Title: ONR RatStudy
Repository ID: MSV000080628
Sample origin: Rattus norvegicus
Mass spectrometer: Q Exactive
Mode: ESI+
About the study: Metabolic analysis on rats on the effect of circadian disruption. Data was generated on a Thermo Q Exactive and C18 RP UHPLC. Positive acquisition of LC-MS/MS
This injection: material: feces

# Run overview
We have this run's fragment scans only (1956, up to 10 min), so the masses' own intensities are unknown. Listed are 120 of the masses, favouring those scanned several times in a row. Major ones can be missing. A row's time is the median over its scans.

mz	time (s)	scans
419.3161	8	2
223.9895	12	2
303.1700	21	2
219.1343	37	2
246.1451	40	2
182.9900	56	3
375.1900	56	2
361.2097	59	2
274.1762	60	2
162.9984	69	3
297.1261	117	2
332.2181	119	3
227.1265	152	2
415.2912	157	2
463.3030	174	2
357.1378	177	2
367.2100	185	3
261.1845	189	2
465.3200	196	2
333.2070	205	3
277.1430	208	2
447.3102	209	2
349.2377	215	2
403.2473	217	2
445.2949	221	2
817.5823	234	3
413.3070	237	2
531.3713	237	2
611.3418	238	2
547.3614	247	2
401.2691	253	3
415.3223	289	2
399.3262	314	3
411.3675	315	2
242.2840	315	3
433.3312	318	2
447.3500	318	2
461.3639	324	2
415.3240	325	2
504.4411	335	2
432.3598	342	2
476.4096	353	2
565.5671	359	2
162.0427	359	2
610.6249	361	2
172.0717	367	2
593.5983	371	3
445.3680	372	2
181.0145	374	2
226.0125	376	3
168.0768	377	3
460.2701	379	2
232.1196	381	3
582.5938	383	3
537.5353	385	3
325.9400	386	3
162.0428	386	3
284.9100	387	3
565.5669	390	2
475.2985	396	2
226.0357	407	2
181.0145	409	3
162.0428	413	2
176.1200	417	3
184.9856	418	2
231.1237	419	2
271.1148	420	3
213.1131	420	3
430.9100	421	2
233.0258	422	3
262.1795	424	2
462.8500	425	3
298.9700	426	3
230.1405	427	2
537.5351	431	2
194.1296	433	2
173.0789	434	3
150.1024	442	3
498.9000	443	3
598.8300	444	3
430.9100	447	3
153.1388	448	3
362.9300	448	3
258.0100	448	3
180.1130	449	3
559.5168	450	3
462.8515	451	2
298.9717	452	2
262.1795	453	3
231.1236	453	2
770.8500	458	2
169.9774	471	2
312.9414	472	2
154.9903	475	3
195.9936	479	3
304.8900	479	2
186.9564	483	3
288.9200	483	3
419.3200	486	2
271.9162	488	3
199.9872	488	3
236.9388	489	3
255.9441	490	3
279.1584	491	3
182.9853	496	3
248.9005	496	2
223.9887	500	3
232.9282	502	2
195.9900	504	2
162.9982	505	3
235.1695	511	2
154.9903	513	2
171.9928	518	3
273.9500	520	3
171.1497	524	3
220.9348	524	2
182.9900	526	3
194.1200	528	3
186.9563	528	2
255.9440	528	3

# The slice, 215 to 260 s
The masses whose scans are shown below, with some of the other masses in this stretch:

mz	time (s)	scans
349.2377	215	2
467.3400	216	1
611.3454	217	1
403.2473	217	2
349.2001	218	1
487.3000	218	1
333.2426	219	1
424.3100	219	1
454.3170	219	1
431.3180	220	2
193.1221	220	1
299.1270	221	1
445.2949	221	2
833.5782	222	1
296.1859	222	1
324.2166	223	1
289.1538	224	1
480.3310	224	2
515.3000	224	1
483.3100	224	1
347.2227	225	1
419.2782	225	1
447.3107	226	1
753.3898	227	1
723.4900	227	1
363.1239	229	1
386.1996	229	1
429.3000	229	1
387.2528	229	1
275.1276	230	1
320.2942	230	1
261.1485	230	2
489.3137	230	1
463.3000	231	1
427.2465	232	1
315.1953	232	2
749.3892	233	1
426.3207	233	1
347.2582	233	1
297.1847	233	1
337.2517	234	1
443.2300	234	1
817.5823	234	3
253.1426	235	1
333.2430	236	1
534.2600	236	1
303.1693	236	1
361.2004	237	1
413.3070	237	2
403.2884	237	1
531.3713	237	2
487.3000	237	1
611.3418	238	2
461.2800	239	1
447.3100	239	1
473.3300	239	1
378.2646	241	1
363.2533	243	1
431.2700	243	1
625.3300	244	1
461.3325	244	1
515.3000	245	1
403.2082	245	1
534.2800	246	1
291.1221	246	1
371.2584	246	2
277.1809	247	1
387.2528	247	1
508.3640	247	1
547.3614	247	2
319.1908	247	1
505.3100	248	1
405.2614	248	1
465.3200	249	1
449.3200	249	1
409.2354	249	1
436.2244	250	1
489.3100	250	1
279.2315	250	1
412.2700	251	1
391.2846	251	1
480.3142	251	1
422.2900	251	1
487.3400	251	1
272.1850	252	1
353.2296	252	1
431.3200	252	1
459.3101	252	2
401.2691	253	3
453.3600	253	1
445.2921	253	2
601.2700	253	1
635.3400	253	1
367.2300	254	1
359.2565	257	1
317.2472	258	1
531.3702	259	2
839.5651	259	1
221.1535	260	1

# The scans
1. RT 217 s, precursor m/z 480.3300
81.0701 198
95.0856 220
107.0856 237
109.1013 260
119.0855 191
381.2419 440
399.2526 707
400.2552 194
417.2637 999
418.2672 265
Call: Assigned ions: 417.2637 C25H37O5+, 399.2526 C25H35O4+, 381.2419 C25H33O3+, 109.1013 C8H13+. Ion C27H46NO6+, likely [M+NH4]+ of C27H42O6; structure open. Confidence 0.81.

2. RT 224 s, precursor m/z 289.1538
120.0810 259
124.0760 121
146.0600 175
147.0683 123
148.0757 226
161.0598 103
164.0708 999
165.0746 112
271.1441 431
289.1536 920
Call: Fragment formulas: 271.1441 C16H19N2O2+, 164.0708 C9H10NO2+, 148.0757 C9H10NO+, 120.0810 C8H10N+. Composition C16H21N2O3+; not identified further. Confidence 0.97.

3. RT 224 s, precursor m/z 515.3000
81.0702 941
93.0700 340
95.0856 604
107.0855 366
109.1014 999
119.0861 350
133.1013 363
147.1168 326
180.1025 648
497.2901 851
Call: Neutral losses: H2O to 497.2901. By mass alone: 133.1013 C10H13+, 109.1014 C8H13+, 107.0855 C8H11+, 95.0856 C7H11+, 81.0702 C6H9+.

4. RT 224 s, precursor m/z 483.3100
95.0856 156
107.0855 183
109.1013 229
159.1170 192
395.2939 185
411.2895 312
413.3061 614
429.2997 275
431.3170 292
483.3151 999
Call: Tentative formulas, best first: C30H43O5+, score 0.63. Assuming C30H43O5+: assigned ions: 413.3061 C27H41O3+, 411.2895 C27H39O3+.

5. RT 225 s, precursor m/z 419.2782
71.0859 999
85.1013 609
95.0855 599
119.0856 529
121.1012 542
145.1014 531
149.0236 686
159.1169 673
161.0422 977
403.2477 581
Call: Assigned product ions: 403.2477 C24H35O5+, 159.1169 C12H15+, 149.0236 C8H5O3+, 95.0855 C7H11+, 85.1013 C6H13+, 71.0859 C5H11+. Tentative composition C25H39O5+. Confidence 0.87.

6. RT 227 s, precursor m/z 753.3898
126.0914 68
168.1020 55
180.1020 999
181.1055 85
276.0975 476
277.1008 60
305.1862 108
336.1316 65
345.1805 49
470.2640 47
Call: Unknown.

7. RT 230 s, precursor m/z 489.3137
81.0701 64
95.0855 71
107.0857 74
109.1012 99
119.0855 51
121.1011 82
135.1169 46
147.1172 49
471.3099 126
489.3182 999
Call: By mass alone: 121.1011 C9H13+, 109.1012 C8H13+, 107.0857 C8H11+, 95.0855 C7H11+, 81.0701 C6H9+.

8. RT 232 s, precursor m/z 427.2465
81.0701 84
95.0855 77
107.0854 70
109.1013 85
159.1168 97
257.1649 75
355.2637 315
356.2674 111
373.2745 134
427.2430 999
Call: Ion C24H36NaO5+, likely [M+Na]+ of C24H36O5; structure open. Confidence 0.92. Likely class: Steroids and steroid derivatives. Another ion of the same compound would help confirm this.

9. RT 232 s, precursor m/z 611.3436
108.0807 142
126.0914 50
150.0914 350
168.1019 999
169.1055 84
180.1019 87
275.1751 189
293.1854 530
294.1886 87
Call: Fragment formulas: 293.1854 C16H25N2O3+, 275.1751 C16H23N2O2+, 168.1019 C9H14NO2+, 150.0914 C9H12NO+. Tentative composition C33H47N4O7+. Confidence 0.85. Likely class: Tetrapyrroles and derivatives.

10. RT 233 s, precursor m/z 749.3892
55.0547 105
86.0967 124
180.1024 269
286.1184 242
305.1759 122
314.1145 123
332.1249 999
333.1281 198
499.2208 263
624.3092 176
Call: By mass alone: 86.0967 C5H12N+, 55.0547 C4H7+.

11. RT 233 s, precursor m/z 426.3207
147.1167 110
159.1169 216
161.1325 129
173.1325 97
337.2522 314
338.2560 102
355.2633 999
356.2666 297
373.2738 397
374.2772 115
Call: Fragment formulas: 373.2738 C24H37O3+, 355.2633 C24H35O2+, 337.2522 C24H33O+, 159.1169 C12H15+. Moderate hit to cholic acid, C12CC(O)CCC1(C)C1CC(O)C3(C)C(C(C)CCC(=O)O)CCC3C1C(O)C2; C24H40O5 as [M+NH4]+. The formula is firmer than the structure. Belongs to Lipids and lipid-like molecules > Steroids and steroid derivatives.

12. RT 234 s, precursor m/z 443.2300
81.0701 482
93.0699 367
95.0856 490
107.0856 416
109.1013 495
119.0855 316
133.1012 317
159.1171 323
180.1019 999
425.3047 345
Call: By mass alone: 109.1013 C8H13+, 107.0856 C8H11+, 95.0856 C7H11+, 93.0699 C7H9+, 81.0701 C6H9+.

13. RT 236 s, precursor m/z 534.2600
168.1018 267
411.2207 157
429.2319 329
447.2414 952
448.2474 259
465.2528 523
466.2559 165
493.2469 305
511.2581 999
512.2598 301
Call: No annotation.

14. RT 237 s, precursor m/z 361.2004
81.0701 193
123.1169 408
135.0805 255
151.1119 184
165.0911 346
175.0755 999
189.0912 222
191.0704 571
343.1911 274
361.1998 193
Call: Assigned product ions: 191.0704 C11H11O3+, 175.0755 C11H11O2+. Composition C21H29O5+; not identified further. Confidence 1.00.

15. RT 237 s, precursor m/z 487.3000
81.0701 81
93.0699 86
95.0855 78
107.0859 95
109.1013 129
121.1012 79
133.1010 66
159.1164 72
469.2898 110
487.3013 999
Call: Neutral losses: H2O to 469.2898. Ion C27H44NaO6+, likely [M+Na]+ of C27H44O6; structure open. A better scan would help confirm this. Confidence 0.77.
Chance of each structure for C27H44O6 [M+Na]+: 11% Ecdysone, CC(C(O)CCC(C)(C)O)C1CCC2(O)C3=CC(=O)C4CC(O)C(O)CC4(C)C3CCC12C; 8% CC(C)(O)CCC(O)C(C)(O)C1CCC2C3=CC(=O)C4CC(O)C(O)CC4(C)C3CCC21C; 4% Ponasterone A, CC(C)CCC(O)C(C)(O)C1CCC2(O)C3=CC(=O)C4CC(O)C(O)CC4(C)C3CCC12C; 3% Alliogenin, CC1CCC2(OC1)OC1CC3C4CC(O)C5(O)CC(O)C(O)CC5(C)C4CCC3(C)C1C2C; 74% something else

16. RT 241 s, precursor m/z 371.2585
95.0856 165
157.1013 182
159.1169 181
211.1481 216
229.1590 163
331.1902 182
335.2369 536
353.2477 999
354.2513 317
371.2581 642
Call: Neutral losses: H2O to 353.2477, 2 H2O to 335.2369. Assigned product ions: 353.2477 C24H33O2+, 335.2369 C24H31O+. Ion C24H35O3+, likely [M+H-2H2O]+ of C24H38O5; structure open. Confidence 0.77.
Chance of each structure for C24H38O5 [M+H-2H2O]+: 12% CC(CCC(=O)O)C1CCC2C3C(=CC(O)C12C)C1(C)CCC(O)CC1CC3O; 10% CC(CCC(=O)O)C1CCC2C3C(=O)C(O)C4CC(O)CCC4(C)C3CCC12C; 3% CC(CCC(=O)O)C1CCC2C3C(O)C=C4CC(O)CCC4(C)C3C(O)CC12C; 75% something else

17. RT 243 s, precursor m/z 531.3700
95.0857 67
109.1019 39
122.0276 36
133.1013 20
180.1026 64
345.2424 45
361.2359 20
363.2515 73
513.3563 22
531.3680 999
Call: By mass alone: 133.1013 C10H13+, 109.1019 C8H13+, 95.0857 C7H11+.

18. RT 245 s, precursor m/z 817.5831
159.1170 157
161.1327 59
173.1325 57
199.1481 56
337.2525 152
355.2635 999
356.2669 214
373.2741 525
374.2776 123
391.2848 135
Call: Appears at about the same time as scan 11, and together they fit one molecule, C24H40O5, as [M+NH4]+ there and [2M+H]+ here. That would make the ion C48H81O10+.

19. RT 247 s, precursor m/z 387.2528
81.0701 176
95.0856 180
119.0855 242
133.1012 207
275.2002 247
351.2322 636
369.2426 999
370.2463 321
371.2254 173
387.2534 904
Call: Assigned product ions: 369.2426 C24H33O3+, 351.2322 C24H31O2+, 275.2002 C18H27O2+. Composition C24H35O4+; not identified further. Confidence 0.99. Likely class: Steroids and steroid derivatives.
Chance of each structure for C24H34O4 [M+H]+: 9% CC(CCC(=O)O)C1CCC2C3C(=O)C=C4C=C(O)CCC4(C)C3CCC12C; 3% 7,12-Dioxochol-5-en-24-oic Acid, CC(CCC(=O)O)C1CCC2C3C(=O)C=C4CCCCC4(C)C3CC(=O)C12C; 88% something else

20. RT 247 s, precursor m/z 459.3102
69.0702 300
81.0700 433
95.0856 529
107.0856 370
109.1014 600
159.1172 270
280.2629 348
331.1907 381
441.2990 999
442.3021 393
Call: Assigned ions: 441.2990 C28H41O4+, 109.1014 C8H13+. Composition C28H43O5+; not identified further. Confidence 0.92.

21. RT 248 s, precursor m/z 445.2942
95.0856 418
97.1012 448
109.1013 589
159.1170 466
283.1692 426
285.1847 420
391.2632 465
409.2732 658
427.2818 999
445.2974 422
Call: Peaks explained: 427.2818 C27H39O4+, 409.2732 C27H37O3+, 109.1013 C8H13+. Formula only (level 4): ion C27H41O5+; adduct uncertain.

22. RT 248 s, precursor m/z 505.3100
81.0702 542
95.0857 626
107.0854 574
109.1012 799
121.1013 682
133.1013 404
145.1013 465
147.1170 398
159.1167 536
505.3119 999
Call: Assigned product ions: 121.1013 C9H13+, 109.1012 C8H13+, 95.0857 C7H11+. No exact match. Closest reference: 11-Keto-beta-boswellic acid, CC1CCC2(C)CCC3(C)C(=CC(=O)C4C5(C)CCC(O)C(C)(C(=O)O)C5CCC43C)C2C1C ([M+H]+ 471.3469), shifted by +33.9610 (+Cl -H). So [M+H]+ of C30H45ClO4. The scaffold is a hypothesis.

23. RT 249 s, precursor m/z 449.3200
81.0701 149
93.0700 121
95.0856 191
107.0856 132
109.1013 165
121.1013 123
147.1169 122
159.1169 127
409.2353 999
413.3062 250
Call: By mass alone: 159.1169 C12H15+, 109.1013 C8H13+, 107.0856 C8H11+, 95.0856 C7H11+, 81.0701 C6H9+.

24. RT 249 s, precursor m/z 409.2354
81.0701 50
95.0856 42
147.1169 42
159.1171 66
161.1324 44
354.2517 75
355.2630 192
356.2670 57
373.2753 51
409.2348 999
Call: Fragments: 161.1324 C12H17+, 159.1171 C12H15+, 81.0701 C6H9+. Tentative composition C24H34NaO4+. Confidence 0.60.

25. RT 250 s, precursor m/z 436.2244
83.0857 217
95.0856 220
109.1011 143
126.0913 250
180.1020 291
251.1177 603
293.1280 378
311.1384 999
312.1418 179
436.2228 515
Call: By mass alone: 109.1011 C8H13+, 95.0856 C7H11+, 83.0857 C6H11+.

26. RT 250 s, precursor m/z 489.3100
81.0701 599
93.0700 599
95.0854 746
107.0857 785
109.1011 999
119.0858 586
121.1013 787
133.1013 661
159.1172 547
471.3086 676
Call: By mass alone: 133.1013 C10H13+, 121.1013 C9H13+, 109.1011 C8H13+, 107.0857 C8H11+, 95.0854 C7H11+. Tentative formulas, best first: C31H41N2O3+, score 0.12.

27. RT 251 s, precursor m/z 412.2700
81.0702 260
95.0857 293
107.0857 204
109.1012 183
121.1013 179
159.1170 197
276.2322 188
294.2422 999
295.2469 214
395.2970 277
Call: Fragment formulas: 294.2422 C18H32NO2+, 95.0857 C7H11+. Composition C22H38NO6+; not identified further. Confidence 0.97.

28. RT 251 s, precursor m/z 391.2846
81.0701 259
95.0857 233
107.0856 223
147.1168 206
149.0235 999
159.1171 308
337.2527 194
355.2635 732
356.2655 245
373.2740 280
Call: Fragments: 355.2635 C24H35O2+, 159.1171 C12H15+, 149.0235 C8H5O3+. Composition C24H39O4+; not identified further. Confidence 1.00. Likely class: Steroids and steroid derivatives.

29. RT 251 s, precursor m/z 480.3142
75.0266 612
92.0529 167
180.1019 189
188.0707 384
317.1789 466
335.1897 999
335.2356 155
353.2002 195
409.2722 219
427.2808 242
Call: Assigned product ions: 335.2356 C24H31O+, 317.1789 C16H29O4S+, 188.0707 C11H10NO2+, 180.1019 C10H14NO2+, 92.0529 C3H10NS+, 75.0266 C3H7S+. Ion C27H46NO4S+, likely [M+H]+ of C27H45NO4S; structure open. Confidence 0.91. Likely class: Steroids and steroid derivatives.
Chance of each structure for C27H45NO4S [M+H]+: 22% CSCCNC(=O)CCC(C)C1CCC2C3C(O)CC4CC(O)CCC4(C)C3CC(=O)C12C (in silico); 78% something else

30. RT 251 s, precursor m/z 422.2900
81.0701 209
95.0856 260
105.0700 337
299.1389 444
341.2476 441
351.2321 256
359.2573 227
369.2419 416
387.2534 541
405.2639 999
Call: Fragment formulas: 405.2639 C24H37O5+, 387.2534 C24H35O4+, 369.2419 C24H33O3+, 341.2476 C23H33O2+. Ion C24H40NO5+, likely [M+NH4]+ of C24H36O5; structure open. Confidence 0.97.

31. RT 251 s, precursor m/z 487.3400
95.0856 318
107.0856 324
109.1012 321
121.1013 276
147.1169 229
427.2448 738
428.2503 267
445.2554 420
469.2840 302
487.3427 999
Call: Fragment formulas: 121.1013 C9H13+, 109.1012 C8H13+, 107.0856 C8H11+, 95.0856 C7H11+. Composition C30H47O5+; not identified further. Confidence 0.93.

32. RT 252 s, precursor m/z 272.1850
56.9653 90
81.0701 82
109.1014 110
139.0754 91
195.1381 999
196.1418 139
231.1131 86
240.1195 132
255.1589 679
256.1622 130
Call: Fragment formulas: 255.1589 C14H23O4+, 195.1381 C12H19O2+, 139.0754 C8H11O2+, 109.1014 C8H13+, 81.0701 C6H9+. Ion C14H26NO4+, likely [M+NH4]+ of C14H22O4; structure open. Confidence 0.95.
Chance of each structure for C14H22O4 [M+NH4]+: 16% CCC1(C(C)C)OC(=O)C(=C(C)OC(C)=O)C1C; 6% CC(C)(C)CC(C)(C)C1=CC(=O)OC1CC(=O)O; 5% CCC1(CC)OC(=O)C(=C(C)OC(C)=O)C1(C)C; 73% something else

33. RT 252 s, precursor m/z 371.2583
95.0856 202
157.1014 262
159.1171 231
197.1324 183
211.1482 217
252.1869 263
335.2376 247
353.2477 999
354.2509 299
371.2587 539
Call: Composition C24H35O3+; not identified further. Confidence 1.00. Likely class: Steroids and steroid derivatives.

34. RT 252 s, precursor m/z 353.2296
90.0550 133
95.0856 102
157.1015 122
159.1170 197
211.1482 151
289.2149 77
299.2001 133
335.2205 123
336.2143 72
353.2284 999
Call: Neutral losses: H2O to 335.2205, CH2O2 + H2O to 289.2149. By mass alone: 159.1170 C12H15+, 157.1015 C12H13+, 95.0856 C7H11+, 90.0550 C3H8NO2+.

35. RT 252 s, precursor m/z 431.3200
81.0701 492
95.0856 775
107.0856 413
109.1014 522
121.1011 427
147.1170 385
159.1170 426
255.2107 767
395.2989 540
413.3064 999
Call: Neutral losses: 2 H2O to 395.2989. By mass alone: 159.1170 C12H15+, 121.1011 C9H13+, 109.1014 C8H13+, 95.0856 C7H11+, 81.0701 C6H9+.

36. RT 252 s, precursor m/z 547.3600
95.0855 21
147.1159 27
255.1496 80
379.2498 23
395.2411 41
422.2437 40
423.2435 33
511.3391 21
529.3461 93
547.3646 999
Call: Neutral losses: 2 H2O to 511.3391. By mass alone: 95.0855 C7H11+.

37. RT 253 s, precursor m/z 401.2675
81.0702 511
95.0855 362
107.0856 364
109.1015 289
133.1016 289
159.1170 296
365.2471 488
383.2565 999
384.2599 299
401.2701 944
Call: Assigned product ions: 383.2565 C25H35O3+, 365.2471 C25H33O2+, 81.0702 C6H9+. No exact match. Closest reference: Muricholic acid, CC(CCC(=O)O)C1CCC2C3C(O)C(O)C4CC(O)CCC4(C)C3CCC12C ([M+H-2H2O]+ 373.2737), shifted by +27.9949 (+CO). Ion formula C25H37O4+. The formula is firmer than the structure.

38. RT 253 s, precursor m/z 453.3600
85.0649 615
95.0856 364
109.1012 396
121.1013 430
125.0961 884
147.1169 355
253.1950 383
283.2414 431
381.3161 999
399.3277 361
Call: Neutral losses: 3 H2O to 399.3277. Assigned ions: 381.3161 C27H41O+, 125.0961 C8H13O+, 85.0649 C5H9O+. [M+H]+ of C27H48O5; a weak lead is 5beta-Bufol, CC(CCCC(C)(O)CO)C1CCC2C3C(O)CC4CC(O)CCC4(C)C3CC(O)C12C or something close to it. Confidence 0.56. Likely class: Steroids and steroid derivatives.

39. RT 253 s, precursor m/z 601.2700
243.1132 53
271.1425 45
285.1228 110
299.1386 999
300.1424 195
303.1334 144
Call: Fragments: 303.1334 C16H19N2O4+, 299.1386 C17H19N2O3+. Composition C33H37N4O7+; not identified further. Confidence 0.95.

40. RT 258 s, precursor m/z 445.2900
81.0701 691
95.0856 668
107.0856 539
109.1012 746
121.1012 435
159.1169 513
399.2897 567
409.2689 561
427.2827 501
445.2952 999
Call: Assigned product ions: 399.2897 C24H40NaO3+, 109.1012 C8H13+, 95.0856 C7H11+, 81.0701 C6H9+. The ion is best explained as C25H42NaO5+.

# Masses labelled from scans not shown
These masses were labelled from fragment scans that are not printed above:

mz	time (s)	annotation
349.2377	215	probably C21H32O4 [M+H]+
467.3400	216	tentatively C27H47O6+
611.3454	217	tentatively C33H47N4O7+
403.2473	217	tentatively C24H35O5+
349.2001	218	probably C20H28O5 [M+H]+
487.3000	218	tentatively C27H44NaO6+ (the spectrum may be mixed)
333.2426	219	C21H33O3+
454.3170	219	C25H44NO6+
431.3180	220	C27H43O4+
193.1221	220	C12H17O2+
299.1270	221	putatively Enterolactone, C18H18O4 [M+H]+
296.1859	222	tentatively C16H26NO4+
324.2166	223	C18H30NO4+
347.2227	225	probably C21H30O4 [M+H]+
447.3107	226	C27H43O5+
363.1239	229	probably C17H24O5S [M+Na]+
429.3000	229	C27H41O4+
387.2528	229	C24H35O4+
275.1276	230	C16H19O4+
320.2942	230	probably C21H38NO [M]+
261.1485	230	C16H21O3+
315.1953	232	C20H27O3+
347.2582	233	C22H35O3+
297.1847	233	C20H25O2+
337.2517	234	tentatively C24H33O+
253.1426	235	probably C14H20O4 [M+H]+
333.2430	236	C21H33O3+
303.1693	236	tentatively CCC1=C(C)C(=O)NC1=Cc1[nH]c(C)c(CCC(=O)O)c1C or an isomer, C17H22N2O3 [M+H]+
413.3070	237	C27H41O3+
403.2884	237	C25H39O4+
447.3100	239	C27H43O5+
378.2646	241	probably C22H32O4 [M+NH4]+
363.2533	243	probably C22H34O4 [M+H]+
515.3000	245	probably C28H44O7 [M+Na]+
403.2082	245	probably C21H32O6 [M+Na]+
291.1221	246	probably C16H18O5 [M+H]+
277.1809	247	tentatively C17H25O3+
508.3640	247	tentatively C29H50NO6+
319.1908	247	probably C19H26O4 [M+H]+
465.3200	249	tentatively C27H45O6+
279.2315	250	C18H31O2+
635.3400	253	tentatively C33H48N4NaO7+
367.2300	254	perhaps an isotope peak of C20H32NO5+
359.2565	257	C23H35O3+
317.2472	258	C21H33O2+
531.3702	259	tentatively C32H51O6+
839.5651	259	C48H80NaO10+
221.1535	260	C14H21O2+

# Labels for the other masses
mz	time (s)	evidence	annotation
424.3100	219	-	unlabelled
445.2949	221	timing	probably [M+H-H2O]+ of the molecule that gives 480.3310 (C27H42O6)
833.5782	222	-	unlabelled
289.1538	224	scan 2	C16H21N2O3+
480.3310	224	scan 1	probably C27H42O6 [M+NH4]+
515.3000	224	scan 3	unlabelled
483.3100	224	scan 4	unlabelled
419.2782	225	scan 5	tentatively C25H39O5+
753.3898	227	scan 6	unlabelled
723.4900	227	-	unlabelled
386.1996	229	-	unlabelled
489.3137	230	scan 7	unlabelled
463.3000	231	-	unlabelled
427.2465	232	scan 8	probably C24H36O5 [M+Na]+
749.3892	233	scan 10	unlabelled
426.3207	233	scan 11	tentatively cholic acid or an isomer, C24H40O5 [M+NH4]+
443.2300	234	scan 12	unlabelled
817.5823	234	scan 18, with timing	probably [2M+H]+ of the molecule that gives 426.3207 (tentatively cholic acid or an isomer)
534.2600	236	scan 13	unlabelled
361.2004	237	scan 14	C21H29O5+
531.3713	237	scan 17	unlabelled
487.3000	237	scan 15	probably C27H44O6 [M+Na]+
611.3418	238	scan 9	tentatively C33H47N4O7+
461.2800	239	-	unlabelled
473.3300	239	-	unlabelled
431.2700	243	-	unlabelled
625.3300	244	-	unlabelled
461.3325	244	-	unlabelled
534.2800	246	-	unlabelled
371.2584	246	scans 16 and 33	probably C24H38O5 [M+H-2H2O]+
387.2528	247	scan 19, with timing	probably [M+H-H2O]+ of the molecule that gives 422.2900 (C24H36O5)
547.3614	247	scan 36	unlabelled
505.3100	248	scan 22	probably C30H45ClO4 [M+H]+
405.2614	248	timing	probably [M+H]+ of the molecule that gives 422.2900 (C24H36O5)
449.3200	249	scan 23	unlabelled
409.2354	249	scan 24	tentatively C24H34NaO4+
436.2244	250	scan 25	unlabelled
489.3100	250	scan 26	unlabelled
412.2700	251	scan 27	C22H38NO6+
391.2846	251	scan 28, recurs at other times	C24H39O4+ (perhaps background, or a peak's tail)
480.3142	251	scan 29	probably C27H45NO4S [M+H]+
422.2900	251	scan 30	probably C24H36O5 [M+NH4]+
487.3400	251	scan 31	C30H47O5+
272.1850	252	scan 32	probably C14H22O4 [M+NH4]+
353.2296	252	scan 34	unlabelled
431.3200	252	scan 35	unlabelled
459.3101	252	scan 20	C28H43O5+
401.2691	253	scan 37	C25H37O4+
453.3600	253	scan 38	tentatively 5beta-Bufol or an isomer, C27H48O5 [M+H]+
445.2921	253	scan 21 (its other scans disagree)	C27H41O5+
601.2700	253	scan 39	C33H37N4O7+

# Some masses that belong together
- At 224 s, 2 masses probably come from one molecule, C27H42O6: 480.3310 [M+NH4]+ and 445.2949 [M+H-H2O]+.
- At 233 s, 2 masses probably come from one molecule, tentatively cholic acid or an isomer (C24H40O5): 426.3207 [M+NH4]+ and 817.5823 [2M+H]+.
- At 251 s, 3 masses probably come from one molecule, C24H36O5: 422.2900 [M+NH4]+, 405.2614 [M+H]+ and 387.2528 [M+H-H2O]+.